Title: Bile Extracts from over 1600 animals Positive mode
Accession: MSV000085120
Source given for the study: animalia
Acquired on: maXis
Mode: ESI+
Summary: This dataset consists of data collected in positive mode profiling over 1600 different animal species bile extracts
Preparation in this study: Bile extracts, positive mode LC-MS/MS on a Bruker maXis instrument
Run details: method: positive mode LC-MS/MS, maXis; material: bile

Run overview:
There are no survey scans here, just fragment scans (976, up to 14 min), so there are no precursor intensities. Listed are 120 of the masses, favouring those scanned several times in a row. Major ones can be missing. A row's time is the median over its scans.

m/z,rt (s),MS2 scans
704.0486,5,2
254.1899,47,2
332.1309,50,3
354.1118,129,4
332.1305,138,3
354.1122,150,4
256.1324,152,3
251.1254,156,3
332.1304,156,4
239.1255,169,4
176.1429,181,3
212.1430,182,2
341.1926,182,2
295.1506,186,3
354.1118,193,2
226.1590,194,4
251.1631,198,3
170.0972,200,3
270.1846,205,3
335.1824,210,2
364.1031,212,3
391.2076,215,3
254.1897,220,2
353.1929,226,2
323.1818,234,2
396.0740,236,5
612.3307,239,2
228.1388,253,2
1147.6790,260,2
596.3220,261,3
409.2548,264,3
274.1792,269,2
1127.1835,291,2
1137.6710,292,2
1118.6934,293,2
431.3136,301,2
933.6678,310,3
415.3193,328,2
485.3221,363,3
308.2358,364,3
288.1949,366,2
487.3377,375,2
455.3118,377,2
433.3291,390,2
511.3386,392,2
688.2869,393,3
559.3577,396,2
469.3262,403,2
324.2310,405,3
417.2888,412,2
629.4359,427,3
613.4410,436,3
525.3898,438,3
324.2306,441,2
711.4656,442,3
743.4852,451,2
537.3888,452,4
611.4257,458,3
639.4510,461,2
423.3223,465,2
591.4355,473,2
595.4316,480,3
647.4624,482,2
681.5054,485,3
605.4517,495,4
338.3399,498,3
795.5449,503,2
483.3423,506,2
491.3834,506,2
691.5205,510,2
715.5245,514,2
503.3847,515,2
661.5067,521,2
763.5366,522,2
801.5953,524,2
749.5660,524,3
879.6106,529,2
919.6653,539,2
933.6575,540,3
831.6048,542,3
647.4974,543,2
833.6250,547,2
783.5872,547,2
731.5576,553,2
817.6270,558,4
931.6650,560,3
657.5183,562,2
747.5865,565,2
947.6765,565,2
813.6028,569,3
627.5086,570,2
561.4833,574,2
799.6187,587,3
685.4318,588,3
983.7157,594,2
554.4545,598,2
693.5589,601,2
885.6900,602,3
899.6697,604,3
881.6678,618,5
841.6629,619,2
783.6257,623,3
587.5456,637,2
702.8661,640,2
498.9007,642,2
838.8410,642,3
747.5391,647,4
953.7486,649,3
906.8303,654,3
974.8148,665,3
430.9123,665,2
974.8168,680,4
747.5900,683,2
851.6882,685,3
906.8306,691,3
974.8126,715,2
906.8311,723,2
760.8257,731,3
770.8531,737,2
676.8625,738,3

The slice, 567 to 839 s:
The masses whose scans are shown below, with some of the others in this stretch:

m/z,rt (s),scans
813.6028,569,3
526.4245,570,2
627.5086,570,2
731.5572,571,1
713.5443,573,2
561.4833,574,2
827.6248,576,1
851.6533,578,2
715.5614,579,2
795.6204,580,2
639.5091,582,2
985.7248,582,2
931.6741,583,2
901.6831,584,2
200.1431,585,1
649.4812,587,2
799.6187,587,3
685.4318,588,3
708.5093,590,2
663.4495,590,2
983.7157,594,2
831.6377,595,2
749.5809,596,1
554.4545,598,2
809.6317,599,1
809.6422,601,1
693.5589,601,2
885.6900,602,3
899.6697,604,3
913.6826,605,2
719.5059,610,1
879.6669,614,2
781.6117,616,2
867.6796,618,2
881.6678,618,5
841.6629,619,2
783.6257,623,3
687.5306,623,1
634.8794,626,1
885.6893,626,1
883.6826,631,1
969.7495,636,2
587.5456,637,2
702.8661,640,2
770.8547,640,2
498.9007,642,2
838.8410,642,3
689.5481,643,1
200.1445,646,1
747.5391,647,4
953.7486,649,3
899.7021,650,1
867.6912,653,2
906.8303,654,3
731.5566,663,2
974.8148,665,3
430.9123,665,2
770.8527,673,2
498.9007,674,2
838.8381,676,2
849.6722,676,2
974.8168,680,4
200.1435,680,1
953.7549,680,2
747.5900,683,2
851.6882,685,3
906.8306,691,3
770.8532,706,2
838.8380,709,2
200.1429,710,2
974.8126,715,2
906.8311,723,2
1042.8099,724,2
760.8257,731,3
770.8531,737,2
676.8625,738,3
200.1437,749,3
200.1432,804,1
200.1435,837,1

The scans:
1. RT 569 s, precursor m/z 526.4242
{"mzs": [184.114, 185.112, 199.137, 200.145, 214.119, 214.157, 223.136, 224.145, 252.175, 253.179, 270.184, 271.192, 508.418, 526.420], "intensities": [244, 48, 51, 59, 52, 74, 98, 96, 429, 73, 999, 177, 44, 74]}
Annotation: Ion formula probably C34H56NO3+. (p = 0.73).
Peaks:
- m/z 184.114 C13H14N+
- m/z 200.145 C14H18N+
- m/z 214.157 C15H20N+
- m/z 224.145 C16H18N+
- m/z 252.175 C18H22N+
- m/z 270.184 C18H24NO+
- m/z 508.418 C34H54NO2+ loss of H2O
- m/z 526.420 C34H56NO3+ precursor

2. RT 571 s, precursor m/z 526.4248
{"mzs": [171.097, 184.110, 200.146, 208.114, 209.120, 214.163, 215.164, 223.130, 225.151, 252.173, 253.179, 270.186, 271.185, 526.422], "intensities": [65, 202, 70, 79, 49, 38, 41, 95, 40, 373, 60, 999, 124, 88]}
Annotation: Ion formula probably C34H56NO3+. (p = 0.73).
Peaks:
- m/z 215.164 C12H23O3+
- m/z 252.173 C18H22N+
- m/z 270.186 C18H24NO+
- m/z 526.422 C34H56NO3+ precursor

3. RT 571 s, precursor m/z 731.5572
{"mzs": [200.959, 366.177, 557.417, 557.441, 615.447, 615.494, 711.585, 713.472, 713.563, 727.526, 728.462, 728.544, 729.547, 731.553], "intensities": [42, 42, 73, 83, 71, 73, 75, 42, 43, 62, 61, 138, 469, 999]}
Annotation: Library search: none. Ranked ion formulas (unconfirmed): C41H80O8P+ 0.20.

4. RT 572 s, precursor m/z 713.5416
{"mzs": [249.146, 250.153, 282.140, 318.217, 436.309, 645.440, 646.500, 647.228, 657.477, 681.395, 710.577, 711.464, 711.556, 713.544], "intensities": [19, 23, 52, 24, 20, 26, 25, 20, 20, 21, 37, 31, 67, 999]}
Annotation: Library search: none. No formula scored well. Precursor loses C4H8 to 657.477.

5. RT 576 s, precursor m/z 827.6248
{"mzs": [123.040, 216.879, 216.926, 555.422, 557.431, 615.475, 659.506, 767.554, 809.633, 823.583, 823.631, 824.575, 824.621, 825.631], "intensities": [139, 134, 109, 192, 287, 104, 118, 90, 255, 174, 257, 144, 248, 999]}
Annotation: Ion formula probably C46H88N2O8P+. This ion alone may not settle the call.

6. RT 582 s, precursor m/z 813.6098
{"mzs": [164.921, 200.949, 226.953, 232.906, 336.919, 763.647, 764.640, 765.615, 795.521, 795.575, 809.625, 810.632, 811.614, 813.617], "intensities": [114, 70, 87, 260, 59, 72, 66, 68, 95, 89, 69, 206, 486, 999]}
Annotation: Ion formula probably C45H86N2O8P+. This ion alone may not settle the call.

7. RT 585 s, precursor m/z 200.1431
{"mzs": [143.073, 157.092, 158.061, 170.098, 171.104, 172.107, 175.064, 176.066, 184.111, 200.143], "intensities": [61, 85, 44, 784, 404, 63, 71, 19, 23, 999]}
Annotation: Ion C14H18N+, likely [M+H]+ of C14H17N; structure open. (p = 0.98). Class: Quinolines and derivatives.
Peaks:
- m/z 170.098 C12H12N+ loss of C2H6
- m/z 200.143 C14H18N+ precursor

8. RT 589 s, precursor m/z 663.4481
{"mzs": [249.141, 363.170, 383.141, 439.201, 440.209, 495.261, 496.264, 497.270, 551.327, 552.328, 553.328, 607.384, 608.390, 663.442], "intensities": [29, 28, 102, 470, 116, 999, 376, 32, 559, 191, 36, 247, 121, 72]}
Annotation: Composition C42H64O4P+; not identified further. (p = 0.95). Class: Organic phosphoric acids and derivatives.
Peaks:
- m/z 383.141 C22H24O4P+
- m/z 439.201 C26H32O4P+
- m/z 495.261 C30H40O4P+ loss of C12H24
- m/z 551.327 C34H48O4P+ loss of C8H16

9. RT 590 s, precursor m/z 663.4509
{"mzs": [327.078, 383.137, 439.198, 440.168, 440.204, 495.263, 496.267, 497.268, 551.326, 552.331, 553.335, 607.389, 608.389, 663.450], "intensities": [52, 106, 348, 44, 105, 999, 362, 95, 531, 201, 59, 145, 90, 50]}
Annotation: Tris(2,4-di-tert-butylphenyl)phosphate, C42H63O4P, [M+H]+, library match (level 2). SMILES c1cc(OP(=O)(Oc2ccc(C(C)(C)C)cc2C(C)(C)C)Oc2ccc(C(C)(C)C)cc2C(C)(C)C)c(C(C)(C)C)cc1C(C)(C)C. Class: Organic acids and derivatives > Organic phosphoric acids and derivatives.
Peaks:
- m/z 383.137 C22H24O4P+
- m/z 495.263 C30H40O4P+ loss of C12H24
- m/z 551.326 C34H48O4P+ loss of C8H16
- m/z 607.389 C38H56O4P+ loss of C4H8
- m/z 663.450 C42H64O4P+ precursor

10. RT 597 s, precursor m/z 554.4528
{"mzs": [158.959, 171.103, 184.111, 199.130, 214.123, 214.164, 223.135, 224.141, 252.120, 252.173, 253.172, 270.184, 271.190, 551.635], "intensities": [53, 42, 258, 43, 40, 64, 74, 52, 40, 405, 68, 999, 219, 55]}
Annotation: Ion formula probably C36H60NO3+. A better scan would help confirm this. (p = 0.78).
Peaks:
- m/z 171.103 C9H15O3+
- m/z 184.111 C13H14N+
- m/z 214.123 C14H16NO+
- m/z 252.173 C18H22N+
- m/z 270.184 C18H24NO+

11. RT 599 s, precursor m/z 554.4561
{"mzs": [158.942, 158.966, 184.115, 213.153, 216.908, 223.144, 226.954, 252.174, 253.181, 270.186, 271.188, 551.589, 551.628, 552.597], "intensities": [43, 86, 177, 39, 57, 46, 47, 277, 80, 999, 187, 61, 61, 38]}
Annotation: Ion formula probably C36H60NO3+. (p = 0.80).
Peaks:
- m/z 252.174 C18H22N+
- m/z 270.186 C18H24NO+

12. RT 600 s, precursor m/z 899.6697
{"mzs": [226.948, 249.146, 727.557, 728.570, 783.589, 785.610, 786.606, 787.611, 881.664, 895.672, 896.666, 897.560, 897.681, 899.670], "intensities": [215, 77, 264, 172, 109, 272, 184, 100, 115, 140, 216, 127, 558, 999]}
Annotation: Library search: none. No formula scored well. Precursor loses H2O to 881.664.

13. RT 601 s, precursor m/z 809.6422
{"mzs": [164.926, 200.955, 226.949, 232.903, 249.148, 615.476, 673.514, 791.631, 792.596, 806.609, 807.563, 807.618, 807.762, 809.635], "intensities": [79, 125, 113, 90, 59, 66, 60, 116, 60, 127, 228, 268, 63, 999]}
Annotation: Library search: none. No formula scored well. Precursor loses H2O to 791.631.

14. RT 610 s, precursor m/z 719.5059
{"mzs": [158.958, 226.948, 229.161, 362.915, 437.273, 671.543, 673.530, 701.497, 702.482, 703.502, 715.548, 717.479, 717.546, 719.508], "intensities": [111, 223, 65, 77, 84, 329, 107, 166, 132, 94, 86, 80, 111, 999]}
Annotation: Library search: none. No formula scored well. Precursor loses NH3 to 702.482, H2O to 701.497.

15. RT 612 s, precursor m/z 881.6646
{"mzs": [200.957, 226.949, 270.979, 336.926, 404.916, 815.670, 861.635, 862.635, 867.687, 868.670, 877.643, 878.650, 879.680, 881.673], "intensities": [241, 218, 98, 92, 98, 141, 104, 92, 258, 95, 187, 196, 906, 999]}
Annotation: Ion formula probably C48H95N2NaO8P+. This ion alone may not settle the call.

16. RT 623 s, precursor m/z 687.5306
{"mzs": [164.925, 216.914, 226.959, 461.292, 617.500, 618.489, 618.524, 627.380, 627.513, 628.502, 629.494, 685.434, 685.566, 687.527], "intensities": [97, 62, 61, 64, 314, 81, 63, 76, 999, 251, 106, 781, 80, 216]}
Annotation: Likely inorganic or metal-containing ion. A better scan would help confirm this. (p = 0.77)

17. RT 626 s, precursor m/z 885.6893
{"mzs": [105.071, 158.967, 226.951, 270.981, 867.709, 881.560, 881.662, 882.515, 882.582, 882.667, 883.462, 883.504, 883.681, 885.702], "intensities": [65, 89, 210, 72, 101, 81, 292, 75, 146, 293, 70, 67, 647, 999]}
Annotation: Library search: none. No formula scored well. Low-mass fragments fit 105.071 C8H9+.

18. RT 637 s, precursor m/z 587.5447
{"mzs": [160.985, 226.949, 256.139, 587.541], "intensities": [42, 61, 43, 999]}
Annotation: Likely inorganic or metal-containing ion. A better scan would help confirm this. (p = 0.78)

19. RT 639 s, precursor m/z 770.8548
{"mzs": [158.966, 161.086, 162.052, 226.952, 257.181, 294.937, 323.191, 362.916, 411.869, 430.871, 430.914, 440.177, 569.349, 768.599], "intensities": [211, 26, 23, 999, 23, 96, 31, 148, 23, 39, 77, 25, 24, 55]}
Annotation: Likely salt cluster ion. (p = 0.90)

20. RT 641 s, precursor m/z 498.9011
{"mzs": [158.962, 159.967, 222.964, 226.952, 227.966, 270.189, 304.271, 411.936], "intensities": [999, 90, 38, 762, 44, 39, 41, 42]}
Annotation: Likely salt cluster ion. A better scan would help confirm this. (p = 0.78)

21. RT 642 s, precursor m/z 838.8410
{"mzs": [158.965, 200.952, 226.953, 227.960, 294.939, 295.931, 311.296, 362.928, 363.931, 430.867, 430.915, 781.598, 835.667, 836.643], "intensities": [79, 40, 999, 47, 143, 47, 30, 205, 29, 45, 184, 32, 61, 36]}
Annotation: Likely salt cluster ion. (p = 0.89)

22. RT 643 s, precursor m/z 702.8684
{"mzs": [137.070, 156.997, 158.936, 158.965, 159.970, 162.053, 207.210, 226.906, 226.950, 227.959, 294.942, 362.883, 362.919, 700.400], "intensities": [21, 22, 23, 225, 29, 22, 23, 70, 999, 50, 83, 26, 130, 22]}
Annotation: Likely salt cluster ion. (p = 0.64)

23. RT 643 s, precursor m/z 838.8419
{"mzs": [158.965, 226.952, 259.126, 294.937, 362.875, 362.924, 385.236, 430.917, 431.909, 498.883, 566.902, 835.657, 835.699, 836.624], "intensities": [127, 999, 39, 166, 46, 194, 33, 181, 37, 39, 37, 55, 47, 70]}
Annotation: Likely salt cluster ion. (p = 0.89)

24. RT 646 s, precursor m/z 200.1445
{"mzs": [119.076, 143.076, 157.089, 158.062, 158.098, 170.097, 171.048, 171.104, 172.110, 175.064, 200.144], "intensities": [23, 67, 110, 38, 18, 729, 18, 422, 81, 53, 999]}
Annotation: Ion C14H18N+, likely [M+H]+ of C14H17N; structure open. (p = 0.89).
Peaks:
- m/z 170.097 C12H12N+ loss of C2H6
- m/z 200.144 C14H18N+ precursor

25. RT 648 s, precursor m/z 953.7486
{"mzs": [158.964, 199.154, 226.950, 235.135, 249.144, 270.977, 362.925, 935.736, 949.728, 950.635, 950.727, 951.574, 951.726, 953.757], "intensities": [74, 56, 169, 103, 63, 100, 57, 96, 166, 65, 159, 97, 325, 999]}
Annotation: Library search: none. No formula scored well. Precursor loses H2O to 935.736.

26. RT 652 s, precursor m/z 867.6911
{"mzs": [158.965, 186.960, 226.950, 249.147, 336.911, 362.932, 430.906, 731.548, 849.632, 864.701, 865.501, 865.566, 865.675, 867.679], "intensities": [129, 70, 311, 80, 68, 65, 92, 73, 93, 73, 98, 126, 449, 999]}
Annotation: Ion formula probably C50H96N2O7P+. This ion alone may not settle the call.

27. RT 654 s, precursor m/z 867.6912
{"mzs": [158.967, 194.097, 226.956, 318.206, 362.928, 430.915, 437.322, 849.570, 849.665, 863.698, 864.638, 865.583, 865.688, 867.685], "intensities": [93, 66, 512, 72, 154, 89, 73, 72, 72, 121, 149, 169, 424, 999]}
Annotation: Ion formula probably C50H96N2O7P+. This ion alone may not settle the call.

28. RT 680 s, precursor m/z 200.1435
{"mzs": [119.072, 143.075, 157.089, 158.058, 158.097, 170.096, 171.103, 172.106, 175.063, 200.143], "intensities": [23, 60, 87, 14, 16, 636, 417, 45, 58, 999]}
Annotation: Ion C14H18N+, likely [M+H]+ of C14H17N; structure open. (p = 0.98). Class: Quinolines and derivatives.
Peaks:
- m/z 170.096 C12H12N+ loss of C2H6
- m/z 200.143 C14H18N+ precursor

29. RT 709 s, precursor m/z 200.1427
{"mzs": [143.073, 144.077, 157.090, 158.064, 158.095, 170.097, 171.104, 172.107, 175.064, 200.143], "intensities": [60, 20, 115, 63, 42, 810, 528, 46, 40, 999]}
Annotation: Ion C14H18N+, likely [M+H]+ of C14H17N; structure open. (p = 0.98). Class: Quinolines and derivatives.
Peaks:
- m/z 170.097 C12H12N+ loss of C2H6
- m/z 200.143 C14H18N+ precursor

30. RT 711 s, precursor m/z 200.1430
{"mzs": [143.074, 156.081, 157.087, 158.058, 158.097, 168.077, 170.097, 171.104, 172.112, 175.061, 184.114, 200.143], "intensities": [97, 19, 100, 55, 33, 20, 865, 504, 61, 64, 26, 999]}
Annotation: Ion C14H18N+, likely [M+H]+ of C14H17N; structure open. (p = 0.98). Class: Quinolines and derivatives.
Peaks:
- m/z 170.097 C12H12N+ loss of C2H6
- m/z 172.112 C12H14N+ loss of C2H4
- m/z 200.143 C14H18N+ precursor

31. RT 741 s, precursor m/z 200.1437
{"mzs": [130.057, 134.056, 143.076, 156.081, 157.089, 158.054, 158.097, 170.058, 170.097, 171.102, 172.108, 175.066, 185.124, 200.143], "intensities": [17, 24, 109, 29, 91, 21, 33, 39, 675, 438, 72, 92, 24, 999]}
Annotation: Ion C14H18N+, likely [M+H]+ of C14H17N; structure open. (p = 0.98). Class: Quinolines and derivatives.
Peaks:
- m/z 156.081 C11H10N+ loss of C3H8
- m/z 158.097 C11H12N+ loss of C3H6
- m/z 170.097 C12H12N+ loss of C2H6
- m/z 200.143 C14H18N+ precursor

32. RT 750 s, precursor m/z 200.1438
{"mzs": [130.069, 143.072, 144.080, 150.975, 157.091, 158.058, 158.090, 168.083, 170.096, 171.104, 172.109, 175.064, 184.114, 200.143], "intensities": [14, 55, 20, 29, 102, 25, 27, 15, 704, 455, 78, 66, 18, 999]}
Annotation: Ion C14H18N+, likely [M+H]+ of C14H17N; structure open. A better scan would help confirm this. (p = 0.81).
Peaks:
- m/z 170.096 C12H12N+ loss of C2H6
- m/z 200.143 C14H18N+ precursor

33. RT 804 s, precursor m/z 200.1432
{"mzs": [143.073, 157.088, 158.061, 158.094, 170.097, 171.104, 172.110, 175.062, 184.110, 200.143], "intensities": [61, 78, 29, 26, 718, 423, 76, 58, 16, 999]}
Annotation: Ion C14H18N+, likely [M+H]+ of C14H17N; structure open. (p = 0.98). Class: Quinolines and derivatives.
Peaks:
- m/z 170.097 C12H12N+ loss of C2H6
- m/z 200.143 C14H18N+ precursor

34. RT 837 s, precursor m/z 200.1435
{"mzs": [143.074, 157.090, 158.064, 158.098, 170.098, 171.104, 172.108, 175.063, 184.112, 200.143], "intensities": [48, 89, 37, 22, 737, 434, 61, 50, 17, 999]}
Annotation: Ion C14H18N+, likely [M+H]+ of C14H17N; structure open. (p = 0.98). Class: Quinolines and derivatives.
Peaks:
- m/z 170.098 C12H12N+ loss of C2H6
- m/z 200.143 C14H18N+ precursor

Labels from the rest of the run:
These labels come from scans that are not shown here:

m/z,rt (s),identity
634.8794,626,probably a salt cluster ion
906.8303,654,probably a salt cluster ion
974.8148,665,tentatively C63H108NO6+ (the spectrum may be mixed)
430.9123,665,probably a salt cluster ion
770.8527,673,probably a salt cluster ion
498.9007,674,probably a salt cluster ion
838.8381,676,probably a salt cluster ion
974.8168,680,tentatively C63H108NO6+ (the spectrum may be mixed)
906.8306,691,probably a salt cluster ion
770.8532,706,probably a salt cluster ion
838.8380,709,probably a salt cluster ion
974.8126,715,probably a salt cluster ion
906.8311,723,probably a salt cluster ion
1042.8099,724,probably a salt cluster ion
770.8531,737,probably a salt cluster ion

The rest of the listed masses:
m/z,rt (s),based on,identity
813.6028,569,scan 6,tentatively C45H86N2O8P+
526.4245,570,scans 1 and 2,tentatively C34H56NO3+
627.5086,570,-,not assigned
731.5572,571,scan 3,not assigned
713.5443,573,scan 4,not assigned
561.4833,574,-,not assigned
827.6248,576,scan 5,tentatively C46H88N2O8P+
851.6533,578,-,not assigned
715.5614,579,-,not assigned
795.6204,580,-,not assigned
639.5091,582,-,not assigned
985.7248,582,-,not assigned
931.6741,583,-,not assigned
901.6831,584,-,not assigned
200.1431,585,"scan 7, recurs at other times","probably C14H17N [M+H]+ (perhaps background, or a peak's tail)"
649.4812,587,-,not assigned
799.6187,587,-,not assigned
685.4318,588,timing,"probably [M+Na]+ of the molecule that gives 663.4495 (putatively Tris(2,4-di-tert-butylphenyl)phosphate), usually a lab contaminant"
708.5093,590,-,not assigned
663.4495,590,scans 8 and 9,"putatively Tris(2,4-di-tert-butylphenyl)phosphate, C42H63O4P [M+H]+, usually a lab contaminant"
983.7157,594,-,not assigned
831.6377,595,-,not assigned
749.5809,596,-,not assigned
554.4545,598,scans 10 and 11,tentatively C36H60NO3+
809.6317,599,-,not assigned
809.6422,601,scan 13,not assigned
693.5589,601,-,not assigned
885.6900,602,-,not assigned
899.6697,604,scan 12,not assigned
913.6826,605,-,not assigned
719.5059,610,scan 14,not assigned
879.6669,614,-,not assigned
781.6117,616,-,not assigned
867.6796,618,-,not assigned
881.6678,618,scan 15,tentatively C48H95N2NaO8P+
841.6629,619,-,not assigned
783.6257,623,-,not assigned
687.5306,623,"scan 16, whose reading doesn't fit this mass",not assigned
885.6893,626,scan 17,not assigned
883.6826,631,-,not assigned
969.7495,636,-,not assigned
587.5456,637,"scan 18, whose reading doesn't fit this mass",not assigned
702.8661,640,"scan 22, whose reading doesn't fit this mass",not assigned
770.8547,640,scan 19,probably a salt cluster ion
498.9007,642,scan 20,probably a salt cluster ion
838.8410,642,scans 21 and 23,probably a salt cluster ion
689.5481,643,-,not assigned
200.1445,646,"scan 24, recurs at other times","probably C14H17N [M+H]+ (perhaps background, or a peak's tail)"
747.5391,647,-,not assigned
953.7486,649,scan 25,not assigned
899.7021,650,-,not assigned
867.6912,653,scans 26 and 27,tentatively C50H96N2O7P+
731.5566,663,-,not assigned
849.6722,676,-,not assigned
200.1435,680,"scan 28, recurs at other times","probably C14H17N [M+H]+ (perhaps background, or a peak's tail)"
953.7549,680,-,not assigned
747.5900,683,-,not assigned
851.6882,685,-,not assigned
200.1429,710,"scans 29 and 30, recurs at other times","probably C14H17N [M+H]+ (perhaps background, or a peak's tail)"
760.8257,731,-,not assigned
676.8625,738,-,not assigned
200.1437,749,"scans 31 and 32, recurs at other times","probably C14H17N [M+H]+ (perhaps background, or a peak's tail)"
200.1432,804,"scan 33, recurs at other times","probably C14H17N [M+H]+ (perhaps background, or a peak's tail)"
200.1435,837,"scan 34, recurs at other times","probably C14H17N [M+H]+ (perhaps background, or a peak's tail)"

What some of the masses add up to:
- At 590 s, 2 masses probably come from one molecule, putatively Tris(2,4-di-tert-butylphenyl)phosphate (C42H63O4P), usually a lab contaminant: 663.4495 [M+H]+ and 685.4318 [M+Na]+.